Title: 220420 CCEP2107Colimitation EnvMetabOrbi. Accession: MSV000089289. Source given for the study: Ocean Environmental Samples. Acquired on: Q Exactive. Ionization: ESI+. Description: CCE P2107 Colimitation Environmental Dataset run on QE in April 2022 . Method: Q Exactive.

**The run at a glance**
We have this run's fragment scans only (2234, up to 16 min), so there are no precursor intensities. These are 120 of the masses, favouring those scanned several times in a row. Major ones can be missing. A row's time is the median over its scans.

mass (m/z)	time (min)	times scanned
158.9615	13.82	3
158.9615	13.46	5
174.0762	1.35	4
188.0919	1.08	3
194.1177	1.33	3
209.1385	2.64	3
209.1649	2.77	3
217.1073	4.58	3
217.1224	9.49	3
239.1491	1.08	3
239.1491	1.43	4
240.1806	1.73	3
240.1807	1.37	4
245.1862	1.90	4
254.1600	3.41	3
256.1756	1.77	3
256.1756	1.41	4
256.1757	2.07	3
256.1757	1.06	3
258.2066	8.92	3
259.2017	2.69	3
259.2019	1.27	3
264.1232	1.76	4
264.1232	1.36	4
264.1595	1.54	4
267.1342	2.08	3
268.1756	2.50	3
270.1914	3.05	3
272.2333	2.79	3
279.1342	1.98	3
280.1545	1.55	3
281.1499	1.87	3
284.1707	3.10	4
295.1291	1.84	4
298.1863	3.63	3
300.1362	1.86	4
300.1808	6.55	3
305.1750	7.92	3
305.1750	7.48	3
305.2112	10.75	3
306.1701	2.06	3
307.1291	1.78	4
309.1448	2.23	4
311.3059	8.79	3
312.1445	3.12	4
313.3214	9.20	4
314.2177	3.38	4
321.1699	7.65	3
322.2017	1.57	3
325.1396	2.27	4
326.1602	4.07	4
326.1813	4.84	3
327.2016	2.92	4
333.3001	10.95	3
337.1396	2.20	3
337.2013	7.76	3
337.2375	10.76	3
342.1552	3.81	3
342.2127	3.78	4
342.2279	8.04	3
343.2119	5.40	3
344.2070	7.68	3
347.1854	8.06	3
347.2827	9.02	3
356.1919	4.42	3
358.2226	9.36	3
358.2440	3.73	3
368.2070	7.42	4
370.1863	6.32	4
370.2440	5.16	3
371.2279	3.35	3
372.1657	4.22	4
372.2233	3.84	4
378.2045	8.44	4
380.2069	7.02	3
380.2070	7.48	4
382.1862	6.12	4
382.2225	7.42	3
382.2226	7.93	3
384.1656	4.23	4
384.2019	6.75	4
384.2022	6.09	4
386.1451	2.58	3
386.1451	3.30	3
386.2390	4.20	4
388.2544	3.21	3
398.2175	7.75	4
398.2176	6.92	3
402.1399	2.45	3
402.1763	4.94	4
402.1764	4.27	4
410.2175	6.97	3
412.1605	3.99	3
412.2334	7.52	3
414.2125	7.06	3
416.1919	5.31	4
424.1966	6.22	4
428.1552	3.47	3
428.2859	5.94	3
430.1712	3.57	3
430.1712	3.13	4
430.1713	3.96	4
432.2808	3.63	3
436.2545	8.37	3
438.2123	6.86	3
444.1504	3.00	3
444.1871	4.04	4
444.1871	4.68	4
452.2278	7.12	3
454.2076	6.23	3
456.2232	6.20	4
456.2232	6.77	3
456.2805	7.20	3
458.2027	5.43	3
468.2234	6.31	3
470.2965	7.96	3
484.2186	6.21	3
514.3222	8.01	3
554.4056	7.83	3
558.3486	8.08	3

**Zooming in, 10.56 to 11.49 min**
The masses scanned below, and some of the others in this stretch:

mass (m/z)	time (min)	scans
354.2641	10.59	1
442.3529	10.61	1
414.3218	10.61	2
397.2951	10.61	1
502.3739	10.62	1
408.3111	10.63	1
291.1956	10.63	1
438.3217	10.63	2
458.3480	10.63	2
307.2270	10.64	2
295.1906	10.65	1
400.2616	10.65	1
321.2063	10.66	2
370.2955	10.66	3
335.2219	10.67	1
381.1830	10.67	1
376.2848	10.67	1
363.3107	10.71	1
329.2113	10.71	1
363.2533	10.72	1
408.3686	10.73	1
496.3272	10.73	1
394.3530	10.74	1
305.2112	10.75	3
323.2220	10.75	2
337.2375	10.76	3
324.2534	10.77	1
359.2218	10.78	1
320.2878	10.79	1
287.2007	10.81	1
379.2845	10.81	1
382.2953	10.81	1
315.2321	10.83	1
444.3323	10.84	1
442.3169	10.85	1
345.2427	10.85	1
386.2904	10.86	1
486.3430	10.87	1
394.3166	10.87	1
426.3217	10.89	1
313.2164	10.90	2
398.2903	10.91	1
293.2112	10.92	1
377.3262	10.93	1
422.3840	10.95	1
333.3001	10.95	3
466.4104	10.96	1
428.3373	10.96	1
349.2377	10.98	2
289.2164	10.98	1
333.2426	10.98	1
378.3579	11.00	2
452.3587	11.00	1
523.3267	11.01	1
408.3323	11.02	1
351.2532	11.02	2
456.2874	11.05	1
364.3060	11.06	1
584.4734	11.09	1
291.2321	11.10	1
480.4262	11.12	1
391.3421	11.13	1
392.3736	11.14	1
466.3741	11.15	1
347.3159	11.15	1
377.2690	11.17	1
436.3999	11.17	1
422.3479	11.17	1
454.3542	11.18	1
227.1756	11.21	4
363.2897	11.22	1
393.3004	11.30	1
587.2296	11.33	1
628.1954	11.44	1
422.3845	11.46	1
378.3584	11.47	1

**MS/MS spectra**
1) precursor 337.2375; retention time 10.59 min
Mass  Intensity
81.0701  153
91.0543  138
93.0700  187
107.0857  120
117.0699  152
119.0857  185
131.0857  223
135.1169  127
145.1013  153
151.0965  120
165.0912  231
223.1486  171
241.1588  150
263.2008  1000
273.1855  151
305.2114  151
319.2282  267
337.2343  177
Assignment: Ion formula C20H33O4+; adduct and structure open.
Annotated peaks: m/z 337.2343 C20H33O4+ (precursor); m/z 305.2114 C19H29O3+ loss of CH4O; m/z 273.1855 C18H25O2+; m/z 263.2008 C17H27O2+ loss of C3H6O2; m/z 241.1588 C17H21O+; m/z 223.1486 C17H19+; m/z 165.0912 C10H13O2+ loss of C10H20O2; m/z 151.0965 C6H15O4+ loss of C14H18; m/z 145.1013 C11H13+ loss of C9H20O4; m/z 135.1169 C10H15+; m/z 131.0857 C10H11+; m/z 119.0857 C9H11+; m/z 117.0699 C9H9+; m/z 107.0857 C8H11+; m/z 93.0700 C7H9+; m/z 91.0543 C7H7+; m/z 81.0701 C6H9+

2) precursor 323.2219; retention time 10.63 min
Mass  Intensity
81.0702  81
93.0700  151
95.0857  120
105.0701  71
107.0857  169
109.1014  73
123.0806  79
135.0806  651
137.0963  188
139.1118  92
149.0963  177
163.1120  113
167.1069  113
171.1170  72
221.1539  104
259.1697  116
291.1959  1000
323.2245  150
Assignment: Likely formula C19H30O4 ([M+H]+, ion C19H31O4+).
Annotated peaks: m/z 323.2245 C19H31O4+ (precursor); m/z 291.1959 C18H27O3+ loss of CH4O; m/z 259.1697 C17H23O2+; m/z 221.1539 C14H21O2+ loss of C5H10O2; m/z 171.1170 C13H15+; m/z 167.1069 C10H15O2+ loss of C9H16O2; m/z 163.1120 C11H15O+ loss of C8H16O3; m/z 149.0963 C10H13O+ loss of C9H18O3; m/z 139.1118 C9H15O+ loss of C10H16O3; m/z 137.0963 C9H13O+ loss of C10H18O3; m/z 135.0806 C9H11O+ loss of C10H20O3; m/z 123.0806 C8H11O+; m/z 109.1014 C8H13+; m/z 107.0857 C8H11+; m/z 105.0701 C8H9+; m/z 95.0857 C7H11+; m/z 93.0700 C7H9+; m/z 81.0702 C6H9+

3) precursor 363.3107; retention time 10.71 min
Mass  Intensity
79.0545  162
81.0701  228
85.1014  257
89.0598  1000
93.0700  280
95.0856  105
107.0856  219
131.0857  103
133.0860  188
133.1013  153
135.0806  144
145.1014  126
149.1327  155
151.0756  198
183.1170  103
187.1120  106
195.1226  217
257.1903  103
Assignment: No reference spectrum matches. Tentative formulas, best first: C20H43O5+, score 0.78. Top candidate: [M+H]+ of C20H42O5. Assuming C20H43O5+: fragment formulas: 195.1226 C8H19O5+, 149.1327 C11H17+, 145.1014 C11H13+, 135.0806 C9H11O+, 133.1013 C10H13+, 131.0857 C10H11+, 107.0856 C8H11+, 95.0856 C7H11+, 93.0700 C7H9+, 85.1014 C6H13+, 81.0701 C6H9+, 79.0545 C6H7+.

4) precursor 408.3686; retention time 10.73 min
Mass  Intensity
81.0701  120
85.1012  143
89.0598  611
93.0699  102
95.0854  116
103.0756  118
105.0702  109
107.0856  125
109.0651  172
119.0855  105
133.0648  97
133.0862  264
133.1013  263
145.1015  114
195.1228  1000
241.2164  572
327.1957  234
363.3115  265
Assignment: Best ion formula, uncertain: C22H50NO5+.
Annotated peaks: m/z 363.3115 C20H43O5+ loss of C2H7N; m/z 195.1228 C8H19O5+; m/z 145.1015 C11H13+; m/z 133.1013 C10H13+; m/z 119.0855 C9H11+; m/z 109.0651 C7H9O+; m/z 107.0856 C8H11+; m/z 105.0702 C8H9+; m/z 103.0756 C5H11O2+; m/z 95.0854 C7H11+; m/z 93.0699 C7H9+; m/z 85.1012 C6H13+; m/z 81.0701 C6H9+

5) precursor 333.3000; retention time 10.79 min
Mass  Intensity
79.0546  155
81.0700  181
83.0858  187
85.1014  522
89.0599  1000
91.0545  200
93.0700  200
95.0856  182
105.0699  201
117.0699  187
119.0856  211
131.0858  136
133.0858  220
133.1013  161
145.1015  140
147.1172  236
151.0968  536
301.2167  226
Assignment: Likely formula C19H40O4 ([M+H]+, ion C19H41O4+).
Chance of each structure for C19H40O4 [M+H]+: 2-[2-(2-tridecoxyethoxy)ethoxy]ethanol, CCCCCCCCCCCCCOCCOCCOCCO: 51%; other: 49%
Annotated peaks: m/z 151.0968 C6H15O4+ loss of C13H26; m/z 147.1172 C11H15+; m/z 133.1013 C10H13+; m/z 119.0856 C9H11+; m/z 105.0699 C8H9+; m/z 95.0856 C7H11+; m/z 93.0700 C7H9+; m/z 91.0545 C7H7+; m/z 85.1014 C6H13+; m/z 83.0858 C6H11+; m/z 81.0700 C6H9+; m/z 79.0546 C6H7+

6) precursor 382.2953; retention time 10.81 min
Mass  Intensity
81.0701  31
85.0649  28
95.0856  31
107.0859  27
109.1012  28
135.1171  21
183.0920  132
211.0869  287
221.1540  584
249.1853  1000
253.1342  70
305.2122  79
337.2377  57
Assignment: Best ion formula, uncertain: C22H40NO4+.
Annotated peaks: m/z 337.2377 C20H33O4+ loss of C2H7N; m/z 305.2122 C19H29O3+; m/z 249.1853 C16H25O2+ loss of C6H15NO2; m/z 221.1540 C14H21O2+ loss of C8H19NO2

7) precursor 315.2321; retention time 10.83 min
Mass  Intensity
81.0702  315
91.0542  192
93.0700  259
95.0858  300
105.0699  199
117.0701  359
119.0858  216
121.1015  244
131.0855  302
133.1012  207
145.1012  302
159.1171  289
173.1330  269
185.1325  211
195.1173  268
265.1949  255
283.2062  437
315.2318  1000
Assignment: Tentatively the lipid FA 20:5;O methyl ester (C21H32O3, [M+H-H2O]+).
Annotated peaks: m/z 315.2318 C21H31O2+ (precursor); m/z 283.2062 C20H27O+ loss of CH4O; m/z 265.1949 C20H25+; m/z 185.1325 C14H17+ loss of C7H14O2; m/z 173.1330 C13H17+ loss of C8H14O2; m/z 159.1171 C12H15+ loss of C9H16O2; m/z 145.1012 C11H13+ loss of C10H18O2; m/z 133.1012 C10H13+ loss of C11H18O2; m/z 131.0855 C10H11+ loss of C11H20O2; m/z 121.1015 C9H13+ loss of C12H18O2; m/z 119.0858 C9H11+ loss of C12H20O2; m/z 117.0701 C9H9+ loss of C12H22O2; m/z 105.0699 C8H9+; m/z 95.0858 C7H11+; m/z 93.0700 C7H9+; m/z 91.0542 C7H7+; m/z 81.0702 C6H9+

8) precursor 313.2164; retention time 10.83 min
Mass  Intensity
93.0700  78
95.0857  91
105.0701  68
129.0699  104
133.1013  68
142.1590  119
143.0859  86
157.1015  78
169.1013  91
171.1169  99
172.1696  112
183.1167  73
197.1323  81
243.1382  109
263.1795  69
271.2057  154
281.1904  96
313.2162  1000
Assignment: Ion formula C21H29O2+; adduct and structure open.
Annotated peaks: m/z 313.2162 C21H29O2+ (precursor); m/z 281.1904 C20H25O+ loss of CH4O; m/z 271.2057 C19H27O+ loss of C2H2O; m/z 263.1795 C20H23+; m/z 243.1382 C16H19O2+ loss of C5H10; m/z 197.1323 C15H17+ loss of C6H12O2; m/z 183.1167 C14H15+ loss of C7H14O2; m/z 171.1169 C13H15+ loss of C8H14O2; m/z 169.1013 C13H13+ loss of C8H16O2; m/z 157.1015 C12H13+ loss of C9H16O2; m/z 143.0859 C11H11+ loss of C10H18O2; m/z 133.1013 C10H13+ loss of C11H16O2; m/z 129.0699 C10H9+ loss of C11H20O2; m/z 105.0701 C8H9+; m/z 95.0857 C7H11+; m/z 93.0700 C7H9+

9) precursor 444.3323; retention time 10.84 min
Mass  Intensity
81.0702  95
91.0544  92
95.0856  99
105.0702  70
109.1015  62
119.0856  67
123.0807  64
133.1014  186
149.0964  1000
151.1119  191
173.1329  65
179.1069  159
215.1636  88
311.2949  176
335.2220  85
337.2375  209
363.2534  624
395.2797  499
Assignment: Likely formula C24H42O6 ([M+NH4]+, ion C24H46NO6+).
Annotated peaks: m/z 395.2797 C23H39O5+; m/z 363.2534 C22H35O4+; m/z 311.2949 C20H39O2+ loss of C4H7NO4; m/z 215.1636 C12H23O3+; m/z 179.1069 C11H15O2+; m/z 173.1329 C13H17+; m/z 151.1119 C10H15O+; m/z 149.0964 C10H13O+; m/z 133.1014 C10H13+; m/z 123.0807 C8H11O+; m/z 119.0856 C9H11+; m/z 109.1015 C8H13+; m/z 105.0702 C8H9+; m/z 95.0856 C7H11+; m/z 91.0544 C7H7+; m/z 81.0702 C6H9+

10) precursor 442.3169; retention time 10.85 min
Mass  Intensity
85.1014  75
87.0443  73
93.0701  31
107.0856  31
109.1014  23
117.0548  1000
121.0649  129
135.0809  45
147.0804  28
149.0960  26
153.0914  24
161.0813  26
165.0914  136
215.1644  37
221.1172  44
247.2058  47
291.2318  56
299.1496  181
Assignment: Tentatively CCCCCCCCCc1ccc(OCCOCCOCCOCC(=O)OC)cc1 or a related isomer (C24H40O6, [M+NH4]+).
Chance of each structure for C24H40O6 [M+NH4]+: CCCCCCCCCc1ccc(OCCOCCOCCOCC(=O)OC)cc1: 43%; CCCCCCC(C)(C)c1ccc(OCCOCCOCCOCC(=O)OC)cc1 (in silico): 4%; other: 53%
Annotated peaks: m/z 299.1496 C15H23O6+ loss of C9H21N; m/z 291.2318 C19H31O2+ loss of C5H13NO4; m/z 247.2058 C17H27O+ loss of C7H17NO5; m/z 221.1172 C13H17O3+; m/z 165.0914 C10H13O2+; m/z 135.0809 C9H11O+; m/z 121.0649 C8H9O+; m/z 117.0548 C5H9O3+; m/z 87.0443 C4H7O2+; m/z 85.1014 C6H13+

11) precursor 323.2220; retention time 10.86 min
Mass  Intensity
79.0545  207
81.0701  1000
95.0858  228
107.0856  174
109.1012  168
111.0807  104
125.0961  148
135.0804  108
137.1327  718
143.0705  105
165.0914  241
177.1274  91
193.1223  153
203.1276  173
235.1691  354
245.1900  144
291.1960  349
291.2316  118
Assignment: Ion formula C19H31O4+; adduct and structure open.
Annotated peaks: m/z 291.1960 C18H27O3+ loss of CH4O; m/z 245.1900 C17H25O+ loss of C2H6O3; m/z 235.1691 C15H23O2+ loss of C4H8O2; m/z 203.1276 C10H19O4+ loss of C9H12; m/z 193.1223 C12H17O2+ loss of C7H14O2; m/z 177.1274 C12H17O+ loss of C7H14O3; m/z 165.0914 C10H13O2+ loss of C9H18O2; m/z 143.0705 C7H11O3+ loss of C12H20O; m/z 137.1327 C10H17+ loss of C9H14O4; m/z 135.0804 C9H11O+ loss of C10H20O3; m/z 125.0961 C8H13O+ loss of C11H18O3; m/z 111.0807 C7H11O+; m/z 109.1012 C8H13+; m/z 107.0856 C8H11+; m/z 95.0858 C7H11+; m/z 81.0701 C6H9+; m/z 79.0545 C6H7+

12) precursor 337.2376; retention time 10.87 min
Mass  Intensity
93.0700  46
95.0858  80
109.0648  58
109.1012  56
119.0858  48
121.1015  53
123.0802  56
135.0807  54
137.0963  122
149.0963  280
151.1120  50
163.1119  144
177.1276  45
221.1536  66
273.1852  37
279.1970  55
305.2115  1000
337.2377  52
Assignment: Ion formula C20H33O4+; adduct and structure open.
Annotated peaks: m/z 337.2377 C20H33O4+ (precursor); m/z 305.2115 C19H29O3+ loss of CH4O; m/z 221.1536 C14H21O2+ loss of C6H12O2; m/z 177.1276 C12H17O+ loss of C8H16O3; m/z 163.1119 C11H15O+ loss of C9H18O3; m/z 151.1120 C10H15O+ loss of C10H18O3; m/z 149.0963 C10H13O+ loss of C10H20O3; m/z 137.0963 C9H13O+; m/z 135.0807 C9H11O+; m/z 123.0802 C8H11O+; m/z 121.1015 C9H13+; m/z 119.0858 C9H11+; m/z 109.1012 C8H13+; m/z 109.0648 C7H9O+; m/z 95.0858 C7H11+; m/z 93.0700 C7H9+

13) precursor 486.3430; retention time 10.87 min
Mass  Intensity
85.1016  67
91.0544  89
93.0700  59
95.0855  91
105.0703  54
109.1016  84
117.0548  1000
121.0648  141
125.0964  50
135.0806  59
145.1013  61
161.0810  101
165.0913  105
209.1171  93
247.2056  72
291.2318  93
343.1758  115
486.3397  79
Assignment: Tentatively CCCCCCCCCc1ccc(OCCOCCOCCOCCOCC(=O)OC)cc1 or a related isomer (C26H44O7, [M+NH4]+).
Annotated peaks: m/z 486.3397 C26H48NO7+ (precursor); m/z 343.1758 C17H27O7+ loss of C9H21N; m/z 291.2318 C19H31O2+ loss of C7H17NO5; m/z 247.2056 C17H27O+; m/z 209.1171 C12H17O3+; m/z 165.0913 C10H13O2+; m/z 161.0810 C7H13O4+; m/z 145.1013 C11H13+; m/z 135.0806 C9H11O+; m/z 125.0964 C8H13O+; m/z 121.0648 C8H9O+; m/z 117.0548 C5H9O3+; m/z 109.1016 C8H13+; m/z 105.0703 C8H9+; m/z 95.0855 C7H11+; m/z 93.0700 C7H9+; m/z 91.0544 C7H7+; m/z 85.1016 C6H13+

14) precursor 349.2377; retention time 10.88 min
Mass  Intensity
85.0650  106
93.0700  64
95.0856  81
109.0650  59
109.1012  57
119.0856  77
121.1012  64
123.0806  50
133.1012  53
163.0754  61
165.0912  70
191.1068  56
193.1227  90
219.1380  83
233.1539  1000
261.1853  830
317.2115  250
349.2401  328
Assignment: Ion formula C21H33O4+; adduct and structure open.
Annotated peaks: m/z 349.2401 C21H33O4+ (precursor); m/z 317.2115 C20H29O3+ loss of CH4O; m/z 261.1853 C17H25O2+ loss of C4H8O2; m/z 233.1539 C15H21O2+ loss of C6H12O2; m/z 219.1380 C14H19O2+ loss of C7H14O2; m/z 193.1227 C12H17O2+ loss of C9H16O2; m/z 191.1068 C12H15O2+ loss of C9H18O2; m/z 165.0912 C10H13O2+ loss of C11H20O2; m/z 163.0754 C10H11O2+ loss of C11H22O2; m/z 133.1012 C10H13+; m/z 123.0806 C8H11O+; m/z 121.1012 C9H13+; m/z 119.0856 C9H11+; m/z 109.1012 C8H13+; m/z 109.0650 C7H9O+; m/z 95.0856 C7H11+; m/z 93.0700 C7H9+; m/z 85.0650 C5H9O+

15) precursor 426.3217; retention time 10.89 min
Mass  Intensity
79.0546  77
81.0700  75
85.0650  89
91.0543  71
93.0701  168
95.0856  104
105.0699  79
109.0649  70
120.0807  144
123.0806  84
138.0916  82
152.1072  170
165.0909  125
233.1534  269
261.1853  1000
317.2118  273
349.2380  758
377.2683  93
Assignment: Best ion formula, uncertain: C24H44NO5+.
Annotated peaks: m/z 377.2683 C23H37O4+; m/z 349.2380 C21H33O4+; m/z 233.1534 C15H21O2+; m/z 165.0909 C10H13O2+; m/z 152.1072 C9H14NO+; m/z 123.0806 C8H11O+; m/z 109.0649 C7H9O+; m/z 105.0699 C8H9+; m/z 95.0856 C7H11+; m/z 93.0701 C7H9+; m/z 91.0543 C7H7+; m/z 85.0650 C5H9O+; m/z 81.0700 C6H9+; m/z 79.0546 C6H7+

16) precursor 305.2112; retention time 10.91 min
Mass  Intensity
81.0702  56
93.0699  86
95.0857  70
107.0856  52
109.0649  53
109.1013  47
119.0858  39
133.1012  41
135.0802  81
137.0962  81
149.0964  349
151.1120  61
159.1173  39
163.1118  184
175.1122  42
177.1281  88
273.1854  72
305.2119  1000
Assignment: This mass peaks at the same time as that of scan 2, and together they fit one molecule, C19H30O4, as [M+H]+ there and [M+H-H2O]+ here. The ion is then C19H29O3+.
Annotated peaks: m/z 305.2119 C19H29O3+ (precursor); m/z 273.1854 C18H25O2+ loss of CH4O; m/z 177.1281 C12H17O+ loss of C7H12O2; m/z 175.1122 C12H15O+ loss of C7H14O2; m/z 163.1118 C11H15O+ loss of C8H14O2; m/z 159.1173 C12H15+ loss of C7H14O3; m/z 151.1120 C10H15O+ loss of C9H14O2; m/z 149.0964 C10H13O+ loss of C9H16O2; m/z 137.0962 C9H13O+ loss of C10H16O2; m/z 135.0802 C9H11O+ loss of C10H18O2; m/z 133.1012 C10H13+ loss of C9H16O3; m/z 119.0858 C9H11+ loss of C10H18O3; m/z 109.1013 C8H13+ loss of C11H16O3; m/z 109.0649 C7H9O+ loss of C12H20O2; m/z 107.0856 C8H11+ loss of C11H18O3; m/z 95.0857 C7H11+; m/z 93.0699 C7H9+; m/z 81.0702 C6H9+

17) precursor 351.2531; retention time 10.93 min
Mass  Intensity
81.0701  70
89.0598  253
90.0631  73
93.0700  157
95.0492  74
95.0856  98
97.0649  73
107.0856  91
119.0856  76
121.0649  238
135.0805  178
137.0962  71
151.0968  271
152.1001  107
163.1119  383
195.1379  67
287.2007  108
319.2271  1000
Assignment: Likely formula C21H34O4 ([M+H]+, ion C21H35O4+).
Annotated peaks: m/z 319.2271 C20H31O3+ loss of CH4O; m/z 287.2007 C19H27O2+; m/z 195.1379 C12H19O2+ loss of C9H16O2; m/z 163.1119 C11H15O+ loss of C10H20O3; m/z 151.0968 C6H15O4+; m/z 137.0962 C9H13O+; m/z 135.0805 C9H11O+; m/z 121.0649 C8H9O+; m/z 119.0856 C9H11+; m/z 107.0856 C8H11+; m/z 97.0649 C6H9O+; m/z 95.0856 C7H11+; m/z 95.0492 C6H7O+; m/z 93.0700 C7H9+; m/z 81.0701 C6H9+

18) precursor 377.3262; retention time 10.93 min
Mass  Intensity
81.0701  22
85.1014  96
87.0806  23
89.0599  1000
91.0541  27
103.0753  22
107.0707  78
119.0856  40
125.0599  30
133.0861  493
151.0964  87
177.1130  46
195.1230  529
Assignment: Tentatively 2-[2-[2-(2-tridecoxyethoxy)ethoxy]ethoxy]ethanol, CCCCCCCCCCCCCOCCOCCOCCOCCO or a related isomer (C21H44O5, [M+H]+). Likely class: Organooxygen compounds.
Annotated peaks: m/z 195.1230 C8H19O5+ loss of C13H26; m/z 151.0964 C6H15O4+; m/z 119.0856 C9H11+; m/z 107.0707 C4H11O3+; m/z 85.1014 C6H13+

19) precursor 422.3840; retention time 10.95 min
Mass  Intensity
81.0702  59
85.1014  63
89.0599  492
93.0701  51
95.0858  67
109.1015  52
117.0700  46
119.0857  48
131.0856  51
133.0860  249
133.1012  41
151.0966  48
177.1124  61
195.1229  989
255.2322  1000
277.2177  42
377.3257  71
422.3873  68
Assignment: Best ion formula, uncertain: C23H52NO5+.
Annotated peaks: m/z 422.3873 C23H52NO5+ (precursor); m/z 377.3257 C21H45O5+ loss of C2H7N; m/z 195.1229 C8H19O5+; m/z 151.0966 C6H15O4+; m/z 133.1012 C10H13+; m/z 131.0856 C10H11+; m/z 119.0857 C9H11+; m/z 117.0700 C9H9+; m/z 109.1015 C8H13+; m/z 95.0858 C7H11+; m/z 93.0701 C7H9+; m/z 85.1014 C6H13+; m/z 81.0702 C6H9+

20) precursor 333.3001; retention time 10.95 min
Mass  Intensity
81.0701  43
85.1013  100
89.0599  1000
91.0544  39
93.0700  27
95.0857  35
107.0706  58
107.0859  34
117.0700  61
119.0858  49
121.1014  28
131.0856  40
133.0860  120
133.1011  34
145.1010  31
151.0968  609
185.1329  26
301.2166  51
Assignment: Tentatively 2-[2-(2-tridecoxyethoxy)ethoxy]ethanol, CCCCCCCCCCCCCOCCOCCOCCO or a related isomer (C19H40O4, [M+H]+).
Annotated peaks: m/z 151.0968 C6H15O4+ loss of C13H26; m/z 119.0858 C9H11+; m/z 107.0706 C4H11O3+; m/z 85.1013 C6H13+; m/z 81.0701 C6H9+

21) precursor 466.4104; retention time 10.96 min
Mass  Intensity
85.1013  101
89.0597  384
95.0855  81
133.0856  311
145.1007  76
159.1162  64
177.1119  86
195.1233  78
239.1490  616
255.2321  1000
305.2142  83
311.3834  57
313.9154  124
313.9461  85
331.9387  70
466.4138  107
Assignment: Likely formula C25H52O6 ([M+NH4]+, ion C25H56NO6+).
Chance of each structure for C25H52O6 [M+NH4]+: CCCCCCCCCCCCCCCOCCOCCOCCOCCOCCO: 46%; other: 54%
Annotated peaks: m/z 466.4138 C25H56NO6+ (precursor); m/z 255.2321 C16H31O2+; m/z 239.1490 C10H23O6+; m/z 195.1233 C8H19O5+; m/z 159.1162 C12H15+; m/z 145.1007 C11H13+; m/z 95.0855 C7H11+; m/z 85.1013 C6H13+

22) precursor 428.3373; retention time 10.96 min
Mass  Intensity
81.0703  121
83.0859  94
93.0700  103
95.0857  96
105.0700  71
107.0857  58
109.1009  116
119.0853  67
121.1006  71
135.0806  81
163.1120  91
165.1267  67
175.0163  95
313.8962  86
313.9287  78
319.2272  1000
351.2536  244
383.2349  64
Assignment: Best ion formula, uncertain: C24H46NO5+. This spectrum alone may not be enough to confirm it.

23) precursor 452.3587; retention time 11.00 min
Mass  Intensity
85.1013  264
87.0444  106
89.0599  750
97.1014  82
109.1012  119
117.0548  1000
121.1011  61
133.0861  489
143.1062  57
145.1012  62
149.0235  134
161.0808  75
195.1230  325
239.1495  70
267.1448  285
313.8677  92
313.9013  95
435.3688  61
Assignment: Tentatively CCCCCCCCCCCCOCCOCCOCCOCCOCC(=O)OC or a related isomer (C23H46O7, [M+NH4]+).
Annotated peaks: m/z 267.1448 C11H23O7+ loss of C12H27N; m/z 239.1495 C10H23O6+; m/z 195.1230 C8H19O5+; m/z 161.0808 C7H13O4+; m/z 145.1012 C11H13+; m/z 143.1062 C8H15O2+; m/z 133.0861 C6H13O3+; m/z 121.1011 C9H13+; m/z 117.0548 C5H9O3+; m/z 109.1012 C8H13+; m/z 97.1014 C7H13+; m/z 89.0599 C4H9O2+; m/z 87.0444 C4H7O2+; m/z 85.1013 C6H13+

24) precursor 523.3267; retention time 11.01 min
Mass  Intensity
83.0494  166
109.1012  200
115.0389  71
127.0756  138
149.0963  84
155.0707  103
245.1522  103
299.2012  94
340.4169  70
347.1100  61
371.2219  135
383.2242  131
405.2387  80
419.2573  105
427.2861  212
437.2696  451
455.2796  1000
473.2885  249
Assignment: Best ion formula, uncertain: C29H47O8+.
Annotated peaks: m/z 455.2796 C28H39O5+; m/z 437.2696 C28H37O4+; m/z 419.2573 C28H35O3+; m/z 299.2012 C20H27O2+; m/z 155.0707 C8H11O3+; m/z 149.0963 C10H13O+; m/z 127.0756 C7H11O2+; m/z 115.0389 C5H7O3+; m/z 109.1012 C8H13+; m/z 83.0494 C5H7O+

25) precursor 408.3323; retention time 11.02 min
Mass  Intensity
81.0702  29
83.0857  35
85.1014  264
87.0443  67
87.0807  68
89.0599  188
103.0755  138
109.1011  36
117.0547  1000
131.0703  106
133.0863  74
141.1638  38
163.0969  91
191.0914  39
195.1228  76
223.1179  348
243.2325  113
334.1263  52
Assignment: Tentatively methyl 2-[2-[2-(2-dodecoxyethoxy)ethoxy]ethoxy]acetate, CCCCCCCCCCCCOCCOCCOCCOCC(=O)OC or a related isomer (C21H42O6, [M+NH4]+). Likely class: Carboxylic acids and derivatives.
Annotated peaks: m/z 243.2325 C15H31O2+ loss of C6H15NO4; m/z 223.1179 C9H19O6+ loss of C12H27N; m/z 195.1228 C8H19O5+; m/z 163.0969 C7H15O4+; m/z 131.0703 C6H11O3+; m/z 117.0547 C5H9O3+; m/z 103.0755 C5H11O2+; m/z 87.0807 C5H11O+; m/z 87.0443 C4H7O2+; m/z 85.1014 C6H13+

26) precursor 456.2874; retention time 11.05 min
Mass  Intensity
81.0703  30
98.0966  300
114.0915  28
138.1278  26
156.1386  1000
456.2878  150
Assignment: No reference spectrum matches. Tentative formulas, best first: C24H43NO5P+, score 0.46. Small ions: 156.1386 C9H18NO+, 98.0966 C6H12N+.

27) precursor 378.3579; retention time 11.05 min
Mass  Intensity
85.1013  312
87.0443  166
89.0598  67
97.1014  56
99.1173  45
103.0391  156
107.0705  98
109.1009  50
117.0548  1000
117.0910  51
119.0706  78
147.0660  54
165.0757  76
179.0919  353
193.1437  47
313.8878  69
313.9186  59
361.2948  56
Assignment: Tentatively 2-[2-(2-pentadecoxyethoxy)ethoxy]ethanol, CCCCCCCCCCCCCCCOCCOCCOCCO or a related isomer (C21H44O4, [M+NH4]+). This scan alone may not settle the call.
Chance of each structure for C21H44O4 [M+NH4]+: 2-[2-(2-pentadecoxyethoxy)ethoxy]ethanol, CCCCCCCCCCCCCCCOCCOCCOCCO: 23%; other: 77%
Annotated peaks: m/z 193.1437 C9H21O4+ loss of C12H27N; m/z 119.0706 C5H11O3+; m/z 117.0910 C6H13O2+; m/z 117.0548 C5H9O3+; m/z 109.1009 C8H13+; m/z 107.0705 C4H11O3+; m/z 103.0391 C4H7O3+; m/z 99.1173 C7H15+; m/z 97.1014 C7H13+; m/z 87.0443 C4H7O2+; m/z 85.1013 C6H13+

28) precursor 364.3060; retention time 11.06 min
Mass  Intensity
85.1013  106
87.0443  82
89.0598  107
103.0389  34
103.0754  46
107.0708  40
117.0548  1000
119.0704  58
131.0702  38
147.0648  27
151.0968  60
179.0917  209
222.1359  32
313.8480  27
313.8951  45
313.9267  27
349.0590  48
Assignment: Tentatively methyl 2-[2-(2-dodecoxyethoxy)ethoxy]acetate, CCCCCCCCCCCCOCCOCCOCC(=O)OC or a related isomer (C19H38O5, [M+NH4]+).
Annotated peaks: m/z 179.0917 C7H15O5+ loss of C12H27N; m/z 151.0968 C6H15O4+; m/z 119.0704 C5H11O3+; m/z 117.0548 C5H9O3+; m/z 107.0708 C4H11O3+; m/z 103.0754 C5H11O2+; m/z 87.0443 C4H7O2+; m/z 85.1013 C6H13+

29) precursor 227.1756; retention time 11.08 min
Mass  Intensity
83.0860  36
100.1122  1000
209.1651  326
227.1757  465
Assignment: Ion formula C12H23N2O2+; adduct and structure open.
Annotated peaks: m/z 227.1757 C12H23N2O2+ (precursor); m/z 209.1651 C12H21N2O+ loss of H2O; m/z 100.1122 C6H14N+ loss of C6H9NO2

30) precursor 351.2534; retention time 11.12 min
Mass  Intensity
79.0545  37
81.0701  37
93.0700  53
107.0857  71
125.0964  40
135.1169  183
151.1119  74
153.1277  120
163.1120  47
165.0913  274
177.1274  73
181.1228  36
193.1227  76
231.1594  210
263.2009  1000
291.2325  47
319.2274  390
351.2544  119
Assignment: Likely formula C21H34O4 ([M+H]+, ion C21H35O4+).
Annotated peaks: m/z 351.2544 C21H35O4+ (precursor); m/z 319.2274 C20H31O3+ loss of CH4O; m/z 291.2325 C19H31O2+ loss of C2H4O2; m/z 263.2009 C17H27O2+ loss of C4H8O2; m/z 231.1594 C12H23O4+ loss of C9H12; m/z 193.1227 C12H17O2+ loss of C9H18O2; m/z 177.1274 C12H17O+ loss of C9H18O3; m/z 165.0913 C10H13O2+ loss of C11H22O2; m/z 163.1120 C11H15O+ loss of C10H20O3; m/z 153.1277 C10H17O+ loss of C11H18O3; m/z 151.1119 C10H15O+; m/z 135.1169 C10H15+; m/z 107.0857 C8H11+; m/z 93.0700 C7H9+

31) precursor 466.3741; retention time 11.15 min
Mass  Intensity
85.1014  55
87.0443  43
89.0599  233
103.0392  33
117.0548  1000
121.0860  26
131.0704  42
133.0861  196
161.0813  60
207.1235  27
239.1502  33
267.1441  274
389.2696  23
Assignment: Tentatively CCCCCCCCCCCCCOCCOCCOCCOCCOCC(=O)OC or a related isomer (C24H48O7, [M+NH4]+). Likely class: Carboxylic acids and derivatives.
Annotated peaks: m/z 267.1441 C11H23O7+ loss of C13H29N; m/z 161.0813 C7H13O4+; m/z 131.0704 C6H11O3+; m/z 117.0548 C5H9O3+; m/z 87.0443 C4H7O2+; m/z 85.1014 C6H13+

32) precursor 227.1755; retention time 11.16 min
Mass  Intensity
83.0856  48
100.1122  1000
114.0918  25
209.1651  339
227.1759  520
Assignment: Ion formula C12H23N2O2+; adduct and structure open.
Annotated peaks: m/z 227.1759 C12H23N2O2+ (precursor); m/z 209.1651 C12H21N2O+ loss of H2O; m/z 100.1122 C6H14N+ loss of C6H9NO2; m/z 83.0856 C6H11+ loss of C6H12N2O2

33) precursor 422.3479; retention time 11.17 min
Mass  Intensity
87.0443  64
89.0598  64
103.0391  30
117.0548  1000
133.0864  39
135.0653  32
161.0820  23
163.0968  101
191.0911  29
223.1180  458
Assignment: Tentatively methyl 2-[2-[2-(2-tridecoxyethoxy)ethoxy]ethoxy]acetate, CCCCCCCCCCCCCOCCOCCOCCOCC(=O)OC or a related isomer (C22H44O6, [M+NH4]+).
Annotated peaks: m/z 223.1180 C9H19O6+ loss of C13H29N; m/z 163.0968 C7H15O4+; m/z 117.0548 C5H9O3+; m/z 87.0443 C4H7O2+

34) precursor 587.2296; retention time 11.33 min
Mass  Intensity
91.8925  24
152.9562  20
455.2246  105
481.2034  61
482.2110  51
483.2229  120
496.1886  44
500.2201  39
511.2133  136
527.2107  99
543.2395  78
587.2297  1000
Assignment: Likely formula C35H30N4O5 ([M+H]+, ion C35H31N4O5+). Likely class: Tetrapyrroles and derivatives.
Chance of each structure for C35H30N4O5 [M+H]+: C=CC1=C(C)c2cc3[nH]c(c(C=CC(=O)O)c3C)c3c4nc(cc5[nH]c(cc1n2)c(C)c5C=C)C(C)=C4C(=O)C3C(=O)OC: 44%; other: 56%
Annotated peaks: m/z 587.2297 C35H31N4O5+ (precursor); m/z 543.2395 C34H31N4O3+ loss of CO2; m/z 511.2133 C33H27N4O2+ loss of C2H4O3; m/z 496.1886 C29H26N3O5+ loss of C6H5N; m/z 481.2034 C32H25N4O+ loss of C3H6O4

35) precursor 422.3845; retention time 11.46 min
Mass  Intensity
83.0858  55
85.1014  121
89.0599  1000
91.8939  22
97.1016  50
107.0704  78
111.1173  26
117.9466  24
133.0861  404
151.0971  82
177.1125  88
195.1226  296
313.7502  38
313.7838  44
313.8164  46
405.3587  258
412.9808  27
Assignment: Tentatively 2-[2-[2-(2-pentadecoxyethoxy)ethoxy]ethoxy]ethanol, CCCCCCCCCCCCCCCOCCOCCOCCOCCO or a related isomer (C23H48O5, [M+NH4]+).
Annotated peaks: m/z 405.3587 C23H49O5+ loss of NH3; m/z 195.1226 C8H19O5+; m/z 151.0971 C6H15O4+; m/z 107.0704 C4H11O3+; m/z 97.1016 C7H13+; m/z 85.1014 C6H13+; m/z 83.0858 C6H11+

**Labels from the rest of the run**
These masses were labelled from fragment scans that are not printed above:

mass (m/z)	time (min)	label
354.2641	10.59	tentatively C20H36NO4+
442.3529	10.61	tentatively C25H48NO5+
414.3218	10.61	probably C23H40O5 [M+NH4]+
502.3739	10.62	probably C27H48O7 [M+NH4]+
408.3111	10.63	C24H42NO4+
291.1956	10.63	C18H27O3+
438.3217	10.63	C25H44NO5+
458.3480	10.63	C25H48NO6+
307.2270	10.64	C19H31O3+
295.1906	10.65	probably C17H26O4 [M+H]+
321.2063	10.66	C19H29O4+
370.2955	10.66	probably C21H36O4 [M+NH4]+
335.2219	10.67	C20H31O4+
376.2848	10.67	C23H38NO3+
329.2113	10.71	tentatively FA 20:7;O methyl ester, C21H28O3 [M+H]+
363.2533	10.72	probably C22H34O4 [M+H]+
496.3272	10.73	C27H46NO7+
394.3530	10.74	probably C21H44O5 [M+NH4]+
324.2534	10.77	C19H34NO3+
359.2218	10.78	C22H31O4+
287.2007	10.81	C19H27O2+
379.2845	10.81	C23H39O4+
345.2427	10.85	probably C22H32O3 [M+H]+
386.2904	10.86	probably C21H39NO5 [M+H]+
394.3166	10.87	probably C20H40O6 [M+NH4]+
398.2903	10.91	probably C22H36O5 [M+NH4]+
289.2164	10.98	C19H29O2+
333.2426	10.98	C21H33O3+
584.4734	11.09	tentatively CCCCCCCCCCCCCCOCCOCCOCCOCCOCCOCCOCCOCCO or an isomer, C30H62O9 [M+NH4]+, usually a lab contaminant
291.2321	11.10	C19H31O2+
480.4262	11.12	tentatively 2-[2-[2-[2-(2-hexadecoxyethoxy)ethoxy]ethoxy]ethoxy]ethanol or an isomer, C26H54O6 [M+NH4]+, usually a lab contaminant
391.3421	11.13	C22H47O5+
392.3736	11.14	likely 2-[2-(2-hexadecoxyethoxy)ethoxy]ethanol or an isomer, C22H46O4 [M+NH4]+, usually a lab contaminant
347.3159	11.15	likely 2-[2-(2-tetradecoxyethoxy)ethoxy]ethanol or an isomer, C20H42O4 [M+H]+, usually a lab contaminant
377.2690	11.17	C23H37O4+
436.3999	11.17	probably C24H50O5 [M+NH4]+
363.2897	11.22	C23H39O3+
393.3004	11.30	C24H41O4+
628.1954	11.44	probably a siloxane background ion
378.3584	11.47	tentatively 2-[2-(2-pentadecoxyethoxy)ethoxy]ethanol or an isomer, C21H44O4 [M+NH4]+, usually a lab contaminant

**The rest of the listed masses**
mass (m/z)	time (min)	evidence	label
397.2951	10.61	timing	probably [M+H]+ of the molecule that gives 414.3218 (C23H40O5)
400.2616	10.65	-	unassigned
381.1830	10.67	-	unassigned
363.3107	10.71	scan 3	unassigned
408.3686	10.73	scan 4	tentatively C22H50NO5+
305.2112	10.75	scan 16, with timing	probably [M+H-H2O]+ of the molecule that gives 323.2220 (C19H30O4)
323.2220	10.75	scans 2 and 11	probably C19H30O4 [M+H]+
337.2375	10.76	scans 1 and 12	C20H33O4+
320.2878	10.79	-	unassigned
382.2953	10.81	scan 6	tentatively C22H40NO4+
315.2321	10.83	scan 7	tentatively FA 20:5;O methyl ester, C21H32O3 [M+H-H2O]+
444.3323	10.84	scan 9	probably C24H42O6 [M+NH4]+
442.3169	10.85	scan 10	tentatively CCCCCCCCCc1ccc(OCCOCCOCCOCC(=O)OC)cc1 or an isomer, C24H40O6 [M+NH4]+, usually a lab contaminant
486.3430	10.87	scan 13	tentatively CCCCCCCCCc1ccc(OCCOCCOCCOCCOCC(=O)OC)cc1 or an isomer, C26H44O7 [M+NH4]+, usually a lab contaminant
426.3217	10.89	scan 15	tentatively C24H44NO5+
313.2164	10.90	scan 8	C21H29O2+
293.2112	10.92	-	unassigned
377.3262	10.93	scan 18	tentatively 2-[2-[2-(2-tridecoxyethoxy)ethoxy]ethoxy]ethanol or an isomer, C21H44O5 [M+H]+, usually a lab contaminant
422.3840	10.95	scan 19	tentatively C23H52NO5+
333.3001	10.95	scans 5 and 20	tentatively 2-[2-(2-tridecoxyethoxy)ethoxy]ethanol or an isomer, C19H40O4 [M+H]+, usually a lab contaminant
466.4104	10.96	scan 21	probably C25H52O6 [M+NH4]+
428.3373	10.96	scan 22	tentatively C24H46NO5+
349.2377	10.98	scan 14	C21H33O4+
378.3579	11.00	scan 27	tentatively 2-[2-(2-pentadecoxyethoxy)ethoxy]ethanol or an isomer, C21H44O4 [M+NH4]+, usually a lab contaminant
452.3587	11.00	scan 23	tentatively CCCCCCCCCCCCOCCOCCOCCOCCOCC(=O)OC or an isomer, C23H46O7 [M+NH4]+, usually a lab contaminant
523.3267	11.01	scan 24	tentatively C29H47O8+
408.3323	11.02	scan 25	tentatively methyl 2-[2-[2-(2-dodecoxyethoxy)ethoxy]ethoxy]acetate or an isomer, C21H42O6 [M+NH4]+, usually a lab contaminant
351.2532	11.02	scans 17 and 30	probably C21H34O4 [M+H]+
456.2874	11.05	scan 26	unassigned
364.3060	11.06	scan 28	tentatively methyl 2-[2-(2-dodecoxyethoxy)ethoxy]acetate or an isomer, C19H38O5 [M+NH4]+, usually a lab contaminant
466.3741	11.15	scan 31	tentatively CCCCCCCCCCCCCOCCOCCOCCOCCOCC(=O)OC or an isomer, C24H48O7 [M+NH4]+, usually a lab contaminant
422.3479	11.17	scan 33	tentatively methyl 2-[2-[2-(2-tridecoxyethoxy)ethoxy]ethoxy]acetate or an isomer, C22H44O6 [M+NH4]+, usually a lab contaminant
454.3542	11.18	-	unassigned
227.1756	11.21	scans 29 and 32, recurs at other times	C12H23N2O2+ (perhaps background, or a peak's tail)
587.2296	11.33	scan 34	probably C35H30N4O5 [M+H]+
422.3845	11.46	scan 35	tentatively 2-[2-[2-(2-pentadecoxyethoxy)ethoxy]ethoxy]ethanol or an isomer, C23H48O5 [M+NH4]+, usually a lab contaminant

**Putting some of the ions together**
- At 10.61 min, 2 masses probably come from one molecule, C23H40O5: 414.3218 [M+NH4]+ and 397.2951 [M+H]+.
- At 10.75 min, 2 masses probably come from one molecule, C19H30O4: 323.2220 [M+H]+ and 305.2112 [M+H-H2O]+.